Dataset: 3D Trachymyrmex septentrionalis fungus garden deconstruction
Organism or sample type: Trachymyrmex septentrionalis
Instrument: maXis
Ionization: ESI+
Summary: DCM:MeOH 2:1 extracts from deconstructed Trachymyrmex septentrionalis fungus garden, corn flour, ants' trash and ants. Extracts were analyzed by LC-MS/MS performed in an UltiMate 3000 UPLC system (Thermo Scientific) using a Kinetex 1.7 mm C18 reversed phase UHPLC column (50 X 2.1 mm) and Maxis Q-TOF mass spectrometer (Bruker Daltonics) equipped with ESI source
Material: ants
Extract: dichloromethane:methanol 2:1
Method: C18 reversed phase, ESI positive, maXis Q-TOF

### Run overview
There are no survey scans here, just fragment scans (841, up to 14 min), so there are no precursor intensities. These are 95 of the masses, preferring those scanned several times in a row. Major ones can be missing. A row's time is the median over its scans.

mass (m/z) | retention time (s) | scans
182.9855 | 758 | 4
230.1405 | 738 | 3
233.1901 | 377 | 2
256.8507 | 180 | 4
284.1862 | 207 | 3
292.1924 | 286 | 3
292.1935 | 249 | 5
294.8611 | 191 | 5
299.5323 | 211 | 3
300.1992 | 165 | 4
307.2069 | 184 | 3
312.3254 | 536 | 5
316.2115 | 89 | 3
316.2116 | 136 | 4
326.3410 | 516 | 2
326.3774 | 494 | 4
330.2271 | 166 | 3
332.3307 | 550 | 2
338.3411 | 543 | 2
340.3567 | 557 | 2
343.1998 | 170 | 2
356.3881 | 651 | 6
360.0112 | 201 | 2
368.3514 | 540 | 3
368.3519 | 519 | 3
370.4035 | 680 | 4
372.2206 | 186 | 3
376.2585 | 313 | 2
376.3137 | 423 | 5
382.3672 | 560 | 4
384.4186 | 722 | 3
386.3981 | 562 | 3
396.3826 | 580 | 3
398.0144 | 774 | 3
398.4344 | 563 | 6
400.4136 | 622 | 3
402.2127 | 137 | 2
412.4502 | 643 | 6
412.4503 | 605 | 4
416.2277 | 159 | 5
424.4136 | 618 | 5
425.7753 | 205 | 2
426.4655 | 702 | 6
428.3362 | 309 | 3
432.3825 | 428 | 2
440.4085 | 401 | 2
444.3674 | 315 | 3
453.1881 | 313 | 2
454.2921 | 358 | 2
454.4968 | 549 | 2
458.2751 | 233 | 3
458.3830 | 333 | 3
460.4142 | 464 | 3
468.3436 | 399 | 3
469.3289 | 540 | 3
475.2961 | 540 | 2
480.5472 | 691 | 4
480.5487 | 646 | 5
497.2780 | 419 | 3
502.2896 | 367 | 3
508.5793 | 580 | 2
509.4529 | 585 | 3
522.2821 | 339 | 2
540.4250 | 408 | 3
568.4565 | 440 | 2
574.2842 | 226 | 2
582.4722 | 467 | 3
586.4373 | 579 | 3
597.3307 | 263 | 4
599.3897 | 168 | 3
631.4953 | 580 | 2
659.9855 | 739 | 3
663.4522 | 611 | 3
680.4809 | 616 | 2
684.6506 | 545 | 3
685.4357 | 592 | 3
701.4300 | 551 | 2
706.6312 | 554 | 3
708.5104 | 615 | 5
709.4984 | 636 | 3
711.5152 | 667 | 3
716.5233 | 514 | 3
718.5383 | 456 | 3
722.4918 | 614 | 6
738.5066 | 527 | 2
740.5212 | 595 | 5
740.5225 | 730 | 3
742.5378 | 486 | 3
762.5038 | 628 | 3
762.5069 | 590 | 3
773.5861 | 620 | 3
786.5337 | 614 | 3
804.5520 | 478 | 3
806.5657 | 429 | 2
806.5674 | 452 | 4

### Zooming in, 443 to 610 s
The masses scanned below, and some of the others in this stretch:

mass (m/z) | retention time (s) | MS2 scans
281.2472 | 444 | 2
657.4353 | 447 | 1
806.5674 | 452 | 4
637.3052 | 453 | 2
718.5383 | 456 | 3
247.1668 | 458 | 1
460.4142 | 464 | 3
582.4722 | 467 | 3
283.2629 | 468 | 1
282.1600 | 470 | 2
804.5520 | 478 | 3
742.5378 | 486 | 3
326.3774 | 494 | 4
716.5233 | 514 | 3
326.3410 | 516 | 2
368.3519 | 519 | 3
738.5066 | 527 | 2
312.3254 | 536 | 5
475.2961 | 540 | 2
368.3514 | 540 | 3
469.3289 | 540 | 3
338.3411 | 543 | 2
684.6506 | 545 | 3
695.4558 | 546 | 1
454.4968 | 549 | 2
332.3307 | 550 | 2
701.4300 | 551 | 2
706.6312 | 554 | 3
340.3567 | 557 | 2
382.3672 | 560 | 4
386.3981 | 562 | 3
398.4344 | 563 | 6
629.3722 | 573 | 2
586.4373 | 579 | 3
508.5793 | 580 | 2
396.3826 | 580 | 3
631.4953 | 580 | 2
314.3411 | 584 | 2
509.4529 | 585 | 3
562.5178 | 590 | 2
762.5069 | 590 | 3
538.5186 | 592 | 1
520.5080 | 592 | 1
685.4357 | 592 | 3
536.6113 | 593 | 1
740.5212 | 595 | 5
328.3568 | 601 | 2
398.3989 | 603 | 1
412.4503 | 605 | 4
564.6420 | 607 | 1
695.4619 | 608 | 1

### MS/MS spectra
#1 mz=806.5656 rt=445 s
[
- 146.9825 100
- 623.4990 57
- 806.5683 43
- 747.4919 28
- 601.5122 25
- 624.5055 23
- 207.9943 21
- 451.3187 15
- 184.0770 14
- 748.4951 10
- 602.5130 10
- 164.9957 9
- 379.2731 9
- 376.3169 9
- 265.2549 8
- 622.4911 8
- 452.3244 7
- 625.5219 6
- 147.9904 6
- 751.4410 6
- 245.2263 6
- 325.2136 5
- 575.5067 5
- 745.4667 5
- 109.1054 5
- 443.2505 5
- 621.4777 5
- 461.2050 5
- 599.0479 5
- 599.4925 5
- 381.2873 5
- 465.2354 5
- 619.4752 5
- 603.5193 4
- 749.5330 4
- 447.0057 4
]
Ion formula probably C46H81NO8P+. (p = 0.75). Likely class: Glycerophospholipids.
Peak assignments: 164.9957 C4H6O5P+; 184.0770 C12H10NO+; 245.2263 C18H29+; 265.2549 C18H33O+; 325.2136 C15H34O5P+; 451.3187 C23H48O6P+; 575.5067 C37H67O4+; 806.5683 precursor

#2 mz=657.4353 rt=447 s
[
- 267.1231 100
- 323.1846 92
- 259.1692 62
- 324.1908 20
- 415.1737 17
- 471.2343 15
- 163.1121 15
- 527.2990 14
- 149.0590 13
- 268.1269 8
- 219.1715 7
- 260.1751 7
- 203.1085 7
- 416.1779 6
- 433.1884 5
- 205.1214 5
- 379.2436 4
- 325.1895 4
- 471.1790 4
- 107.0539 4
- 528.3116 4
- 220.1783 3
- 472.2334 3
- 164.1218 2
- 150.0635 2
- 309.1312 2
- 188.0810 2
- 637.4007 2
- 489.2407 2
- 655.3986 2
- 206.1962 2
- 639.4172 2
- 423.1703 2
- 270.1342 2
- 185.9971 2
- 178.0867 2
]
[M+H]+ of C39H60O8; best candidate, uncertain: CC(C)(C)c1cc(CCC(=O)OCC(CO)(CO)COC(=O)CCc2cc(C(C)(C)C)c(O)c(C(C)(C)C)c2)cc(C(C)(C)C)c1O. (p = 0.62). Likely class: Benzene and substituted derivatives.
Peak assignments: 163.1121 C11H15O+; 203.1085 C13H15O2+; 259.1692 C17H23O2+; 267.1231 C14H19O5+; 323.1846 C18H27O5+; 433.1884 C23H29O8+; 527.2990 C31H43O7+
Chance of each structure for C39H60O8 [M+H]+: CC(C)(C)c1cc(CCC(=O)OCC(CO)(CO)COC(=O)CCc2cc(C(C)(C)C)c(O)c(C(C)(C)C)c2)cc(C(C)(C)C)c1O (0.62); CC(C)(C)c1cc(CCC(=O)OCC(C)(COC(=O)CCc2cc(C(C)(C)C)c(O)c(C(C)(C)C)c2)C(O)O)cc(C(C)(C)C)c1O (0.07); something else (0.31)

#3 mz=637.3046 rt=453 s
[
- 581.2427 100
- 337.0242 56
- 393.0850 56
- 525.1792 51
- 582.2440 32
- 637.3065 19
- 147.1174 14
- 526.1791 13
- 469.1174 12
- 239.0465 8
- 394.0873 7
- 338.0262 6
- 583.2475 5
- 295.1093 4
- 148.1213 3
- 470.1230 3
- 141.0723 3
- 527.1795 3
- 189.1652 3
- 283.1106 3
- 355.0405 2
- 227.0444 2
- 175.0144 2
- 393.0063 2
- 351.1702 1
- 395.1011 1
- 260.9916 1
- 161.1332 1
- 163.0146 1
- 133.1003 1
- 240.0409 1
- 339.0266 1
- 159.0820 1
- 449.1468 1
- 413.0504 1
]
Ion formula probably C33H51O8P2+. (p = 0.58).
Peak assignments: 147.1174 C11H15+; 337.0242 C11H15O8P2+; 393.0850 C15H23O8P2+; 469.1174 C21H27O8P2+; 525.1792 C25H35O8P2+; 581.2427 C29H43O8P2+; 637.3065 precursor
Chance of each structure for C33H50O8P2 [M+H]+: CC(C)(C)c1ccc(OP2(=O)OCC3(CO2)COP(=O)(Oc2ccc(C(C)(C)C)cc2C(C)(C)C)OC3)c(C(C)(C)C)c1 (0.47); something else (0.53)

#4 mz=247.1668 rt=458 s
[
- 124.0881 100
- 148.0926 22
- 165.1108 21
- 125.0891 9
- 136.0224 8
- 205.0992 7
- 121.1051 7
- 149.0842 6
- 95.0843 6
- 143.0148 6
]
Ion formula probably C12H19N6+. This spectrum alone may not be enough to confirm it. (p = 0.71).
Peak assignments: 124.0881 C6H10N3+

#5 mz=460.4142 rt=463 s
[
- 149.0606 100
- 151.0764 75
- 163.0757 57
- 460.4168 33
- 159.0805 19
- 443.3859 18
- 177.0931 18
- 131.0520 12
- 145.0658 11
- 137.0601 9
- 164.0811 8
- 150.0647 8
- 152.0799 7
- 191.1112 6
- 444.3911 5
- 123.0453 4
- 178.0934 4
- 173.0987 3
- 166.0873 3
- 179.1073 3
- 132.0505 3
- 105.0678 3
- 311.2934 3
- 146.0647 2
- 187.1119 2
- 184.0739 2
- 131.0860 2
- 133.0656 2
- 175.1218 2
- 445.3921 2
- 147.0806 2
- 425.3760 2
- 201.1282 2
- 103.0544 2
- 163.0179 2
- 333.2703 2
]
Ion formula probably C30H54NO2+. (p = 0.83).
Peak assignments: 123.0453 C7H7O2+; 137.0601 C8H9O2+; 145.0658 C10H9O+; 149.0606 C9H9O2+; 151.0764 C9H11O2+; 159.0805 C11H11O+; 163.0757 C10H11O2+; 460.4168 precursor

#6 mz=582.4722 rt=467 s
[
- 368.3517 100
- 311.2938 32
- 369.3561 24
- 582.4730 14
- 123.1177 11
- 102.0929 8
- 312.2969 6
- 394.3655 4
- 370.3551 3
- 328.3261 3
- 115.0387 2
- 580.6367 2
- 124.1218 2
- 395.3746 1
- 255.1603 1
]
Ion formula C34H64NO6+; adduct and structure open. A better scan would help confirm this. (p = 0.91).
Peak assignments: 123.1177 C9H15+; 311.2938 C20H39O2+; 368.3517 C23H46NO2+; 582.4730 precursor

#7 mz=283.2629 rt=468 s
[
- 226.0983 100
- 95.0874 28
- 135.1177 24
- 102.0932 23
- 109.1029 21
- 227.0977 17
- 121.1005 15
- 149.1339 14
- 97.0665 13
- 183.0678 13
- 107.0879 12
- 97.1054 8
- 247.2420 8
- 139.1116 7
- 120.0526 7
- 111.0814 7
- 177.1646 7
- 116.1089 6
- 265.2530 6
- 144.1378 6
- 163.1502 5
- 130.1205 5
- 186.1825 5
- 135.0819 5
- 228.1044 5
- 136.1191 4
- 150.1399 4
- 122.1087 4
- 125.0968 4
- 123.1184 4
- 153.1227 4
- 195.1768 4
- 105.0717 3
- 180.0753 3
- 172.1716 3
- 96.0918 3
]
Ion formula probably C18H35O2+. Much of the strong signal is not assigned to this ion.

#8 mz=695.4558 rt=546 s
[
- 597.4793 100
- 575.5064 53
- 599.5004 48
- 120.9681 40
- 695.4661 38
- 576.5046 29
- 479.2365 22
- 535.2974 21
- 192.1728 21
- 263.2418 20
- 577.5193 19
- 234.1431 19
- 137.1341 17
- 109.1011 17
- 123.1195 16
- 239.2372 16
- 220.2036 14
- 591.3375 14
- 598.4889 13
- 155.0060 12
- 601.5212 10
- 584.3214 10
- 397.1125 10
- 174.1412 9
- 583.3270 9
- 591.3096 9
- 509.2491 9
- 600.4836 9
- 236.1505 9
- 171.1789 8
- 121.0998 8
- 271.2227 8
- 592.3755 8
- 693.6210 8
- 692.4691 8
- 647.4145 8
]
Neutral losses: H3PO4 to 597.4793. Small ions: 137.1341 C10H17+, 109.1011 C8H13+. Formula: undetermined. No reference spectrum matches.

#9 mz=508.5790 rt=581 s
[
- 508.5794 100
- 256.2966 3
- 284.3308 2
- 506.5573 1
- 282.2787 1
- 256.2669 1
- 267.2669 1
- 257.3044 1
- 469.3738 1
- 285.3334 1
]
Ion formula C35H74N+; adduct and structure open. A better scan would help confirm this.

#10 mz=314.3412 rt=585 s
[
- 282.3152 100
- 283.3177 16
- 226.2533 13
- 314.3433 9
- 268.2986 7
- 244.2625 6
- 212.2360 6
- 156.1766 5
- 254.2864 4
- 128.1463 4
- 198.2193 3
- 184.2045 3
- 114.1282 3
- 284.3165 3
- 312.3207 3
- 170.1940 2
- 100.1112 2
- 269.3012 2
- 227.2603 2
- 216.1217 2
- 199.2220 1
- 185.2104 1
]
Ion formula probably C20H44NO+. A better scan would help confirm this. (p = 0.80).
Peak assignments: 226.2533 C15H32N+; 254.2864 C17H36N+; 282.3152 C19H40N+; 314.3433 precursor

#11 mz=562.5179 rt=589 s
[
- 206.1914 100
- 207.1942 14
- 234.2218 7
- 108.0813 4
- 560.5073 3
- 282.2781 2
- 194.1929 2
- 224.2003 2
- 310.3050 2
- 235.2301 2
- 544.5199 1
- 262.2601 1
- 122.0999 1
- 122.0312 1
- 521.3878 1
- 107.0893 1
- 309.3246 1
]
Tentatively the lipid Cer 36:3;O2 (C36H67NO3, [M+H]+). (p = 0.54).
Peak assignments: 206.1914 C14H24N+; 234.2218 C16H28N+

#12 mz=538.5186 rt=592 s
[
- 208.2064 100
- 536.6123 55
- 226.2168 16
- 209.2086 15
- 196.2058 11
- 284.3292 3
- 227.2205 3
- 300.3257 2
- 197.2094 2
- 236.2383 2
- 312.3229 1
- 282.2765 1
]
Tentatively the lipid Cer 34:1;O2 (C34H67NO3, [M+H]+). (p = 0.66).
Peak assignments: 196.2058 C13H26N+; 208.2064 C14H26N+; 226.2168 C14H28NO+

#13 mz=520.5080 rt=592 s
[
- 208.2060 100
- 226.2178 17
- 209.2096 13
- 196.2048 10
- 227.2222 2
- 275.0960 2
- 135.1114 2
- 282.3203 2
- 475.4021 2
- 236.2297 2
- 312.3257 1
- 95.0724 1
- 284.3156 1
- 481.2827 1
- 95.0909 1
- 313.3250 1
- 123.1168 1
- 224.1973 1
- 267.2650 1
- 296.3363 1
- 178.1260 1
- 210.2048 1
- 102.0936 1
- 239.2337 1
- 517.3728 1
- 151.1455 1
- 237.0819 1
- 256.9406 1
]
Formula candidates: C34H66NO2+ 0.67. Under C34H66NO2+: assigned ions: 226.2178 C14H28NO+, 208.2060 C14H26N+. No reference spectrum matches.

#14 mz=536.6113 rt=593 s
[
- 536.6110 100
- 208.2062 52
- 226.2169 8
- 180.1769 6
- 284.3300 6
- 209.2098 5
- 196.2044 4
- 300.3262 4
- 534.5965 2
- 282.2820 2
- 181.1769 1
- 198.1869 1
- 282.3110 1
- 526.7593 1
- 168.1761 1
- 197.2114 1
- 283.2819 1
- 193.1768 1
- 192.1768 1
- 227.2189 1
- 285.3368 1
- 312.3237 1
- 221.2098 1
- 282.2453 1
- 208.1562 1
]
Formula candidates: C37H78N+ 0.13. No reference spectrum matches.

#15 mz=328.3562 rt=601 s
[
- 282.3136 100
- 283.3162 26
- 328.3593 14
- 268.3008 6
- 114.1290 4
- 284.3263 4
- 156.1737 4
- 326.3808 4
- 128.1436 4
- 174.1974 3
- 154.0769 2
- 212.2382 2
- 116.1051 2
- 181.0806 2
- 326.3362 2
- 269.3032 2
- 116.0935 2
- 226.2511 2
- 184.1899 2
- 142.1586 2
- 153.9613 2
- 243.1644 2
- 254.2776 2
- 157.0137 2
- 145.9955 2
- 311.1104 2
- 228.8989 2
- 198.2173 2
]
Ion formula C21H46NO+; adduct and structure open. A better scan would help confirm this.

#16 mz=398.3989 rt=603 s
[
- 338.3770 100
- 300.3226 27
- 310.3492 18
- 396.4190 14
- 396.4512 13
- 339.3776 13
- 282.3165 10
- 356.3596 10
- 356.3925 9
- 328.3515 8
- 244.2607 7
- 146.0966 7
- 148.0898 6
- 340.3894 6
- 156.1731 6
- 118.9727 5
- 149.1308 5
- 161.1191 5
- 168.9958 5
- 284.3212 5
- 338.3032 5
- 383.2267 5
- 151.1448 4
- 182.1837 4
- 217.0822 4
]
Ion formula C25H52NO2+; adduct and structure open. A better scan would help confirm this. (p = 0.91).
Peak assignments: 282.3165 C19H40N+; 310.3492 C21H44N+; 338.3770 C23H48N+

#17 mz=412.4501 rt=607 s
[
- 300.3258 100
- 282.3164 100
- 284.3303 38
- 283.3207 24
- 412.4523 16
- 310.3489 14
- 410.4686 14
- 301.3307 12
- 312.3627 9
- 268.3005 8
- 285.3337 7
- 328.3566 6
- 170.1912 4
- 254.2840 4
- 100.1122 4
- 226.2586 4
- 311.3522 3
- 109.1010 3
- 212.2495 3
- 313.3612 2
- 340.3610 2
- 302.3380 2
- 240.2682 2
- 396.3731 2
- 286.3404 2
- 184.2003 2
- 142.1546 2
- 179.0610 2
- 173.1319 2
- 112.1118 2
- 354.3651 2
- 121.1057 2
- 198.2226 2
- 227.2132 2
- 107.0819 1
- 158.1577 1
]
Ion formula probably C27H58NO+. (p = 0.74).
Peak assignments: 170.1912 C11H24N+; 254.2840 C17H36N+; 268.3005 C18H38N+; 282.3164 C19H40N+; 284.3303 C19H42N+; 300.3258 C19H42NO+; 310.3489 C21H44N+; 312.3627 C21H46N+; 328.3566 C21H46NO+; 412.4523 precursor

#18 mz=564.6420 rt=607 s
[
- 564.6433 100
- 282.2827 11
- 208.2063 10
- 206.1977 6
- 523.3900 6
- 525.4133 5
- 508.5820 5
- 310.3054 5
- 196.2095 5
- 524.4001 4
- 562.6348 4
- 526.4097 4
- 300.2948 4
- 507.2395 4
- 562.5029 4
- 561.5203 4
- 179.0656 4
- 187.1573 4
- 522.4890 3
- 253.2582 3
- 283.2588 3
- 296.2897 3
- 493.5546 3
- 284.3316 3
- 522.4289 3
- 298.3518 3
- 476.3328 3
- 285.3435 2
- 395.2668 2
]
Ion formula probably C39H82N+. A better scan would help confirm this.

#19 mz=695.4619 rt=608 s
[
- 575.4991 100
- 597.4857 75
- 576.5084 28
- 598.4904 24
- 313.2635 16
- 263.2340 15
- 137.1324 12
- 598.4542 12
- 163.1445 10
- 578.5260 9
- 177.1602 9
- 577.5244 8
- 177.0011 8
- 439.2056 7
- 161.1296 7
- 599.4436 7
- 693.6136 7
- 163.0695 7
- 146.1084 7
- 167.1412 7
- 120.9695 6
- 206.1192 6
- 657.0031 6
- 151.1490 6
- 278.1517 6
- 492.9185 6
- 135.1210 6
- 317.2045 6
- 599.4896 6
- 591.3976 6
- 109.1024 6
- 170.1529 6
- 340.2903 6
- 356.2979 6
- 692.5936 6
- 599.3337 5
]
Likely formula C37H69O8P ([M+Na]+, ion C37H69NaO8P+). (p = 0.98). Likely class: Glycerophospholipids.
Peak assignments: 109.1024 C8H13+; 120.9695 C2H2O4P+; 137.1324 C10H17+; 151.1490 C11H19+; 167.1412 C9H20NaO+; 263.2340 C16H32NaO+; 575.4991 C35H68NaO4+; 597.4857 C37H66NaO4+

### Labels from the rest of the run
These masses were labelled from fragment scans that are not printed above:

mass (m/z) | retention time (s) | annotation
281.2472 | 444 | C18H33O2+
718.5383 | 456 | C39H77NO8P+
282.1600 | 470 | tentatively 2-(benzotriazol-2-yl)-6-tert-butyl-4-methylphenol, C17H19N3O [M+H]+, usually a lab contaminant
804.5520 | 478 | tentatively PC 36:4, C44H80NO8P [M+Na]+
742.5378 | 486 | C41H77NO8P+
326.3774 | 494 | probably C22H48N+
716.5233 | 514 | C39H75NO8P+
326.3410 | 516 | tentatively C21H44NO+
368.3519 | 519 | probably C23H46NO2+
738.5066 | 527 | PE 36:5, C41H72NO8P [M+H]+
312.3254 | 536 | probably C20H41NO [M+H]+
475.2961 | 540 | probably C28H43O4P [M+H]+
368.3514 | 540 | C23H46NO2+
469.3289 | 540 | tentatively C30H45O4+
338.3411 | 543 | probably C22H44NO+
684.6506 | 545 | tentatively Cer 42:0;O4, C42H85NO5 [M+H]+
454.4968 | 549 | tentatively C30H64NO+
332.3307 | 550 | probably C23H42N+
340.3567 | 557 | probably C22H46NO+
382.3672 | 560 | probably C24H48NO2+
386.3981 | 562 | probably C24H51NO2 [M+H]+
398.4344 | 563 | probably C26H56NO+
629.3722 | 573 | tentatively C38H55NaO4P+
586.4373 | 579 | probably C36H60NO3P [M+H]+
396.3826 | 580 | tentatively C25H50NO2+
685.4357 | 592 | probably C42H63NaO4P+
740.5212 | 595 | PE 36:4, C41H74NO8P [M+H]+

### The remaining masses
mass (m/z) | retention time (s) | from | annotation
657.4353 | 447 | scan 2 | tentatively CC(C)(C)c1cc(CCC(=O)OCC(CO)(CO)COC(=O)CCc2cc(C(C)(C)C)c(O)c(C(C)(C)C)c2)cc(C(C)(C)C)c1O, C39H60O8 [M+H]+, usually a lab contaminant
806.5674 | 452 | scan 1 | tentatively C46H81NO8P+
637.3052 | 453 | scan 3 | tentatively C33H51O8P2+
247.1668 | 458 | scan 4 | tentatively C12H19N6+
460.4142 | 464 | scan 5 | tentatively C30H54NO2+
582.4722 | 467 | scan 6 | probably C34H64NO6+
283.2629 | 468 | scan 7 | tentatively C18H35O2+ (the spectrum may be mixed)
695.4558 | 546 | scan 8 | not assigned
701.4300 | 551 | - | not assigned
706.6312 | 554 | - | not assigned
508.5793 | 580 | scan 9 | probably C35H74N+
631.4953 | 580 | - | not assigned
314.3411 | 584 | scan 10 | tentatively C20H44NO+
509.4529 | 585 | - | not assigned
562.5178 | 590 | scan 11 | tentatively Cer 36:3;O2, C36H67NO3 [M+H]+
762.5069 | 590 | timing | probably [M+Na]+ of the molecule that gives 740.5212 (PE 36:4)
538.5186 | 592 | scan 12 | tentatively Cer 34:1;O2, C34H67NO3 [M+H]+
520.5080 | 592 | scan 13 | not assigned
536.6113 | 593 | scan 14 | not assigned
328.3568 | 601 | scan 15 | probably C21H46NO+
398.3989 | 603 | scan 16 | probably C25H52NO2+
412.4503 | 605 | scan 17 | tentatively C27H58NO+
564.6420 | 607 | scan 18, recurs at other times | tentatively C39H82N+ (perhaps background, or a peak's tail)
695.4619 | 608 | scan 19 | probably C37H69O8P [M+Na]+

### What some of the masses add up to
- At 595 s, 2 masses probably come from one molecule, PE 36:4 (C41H74NO8P): 740.5212 [M+H]+ and 762.5069 [M+Na]+.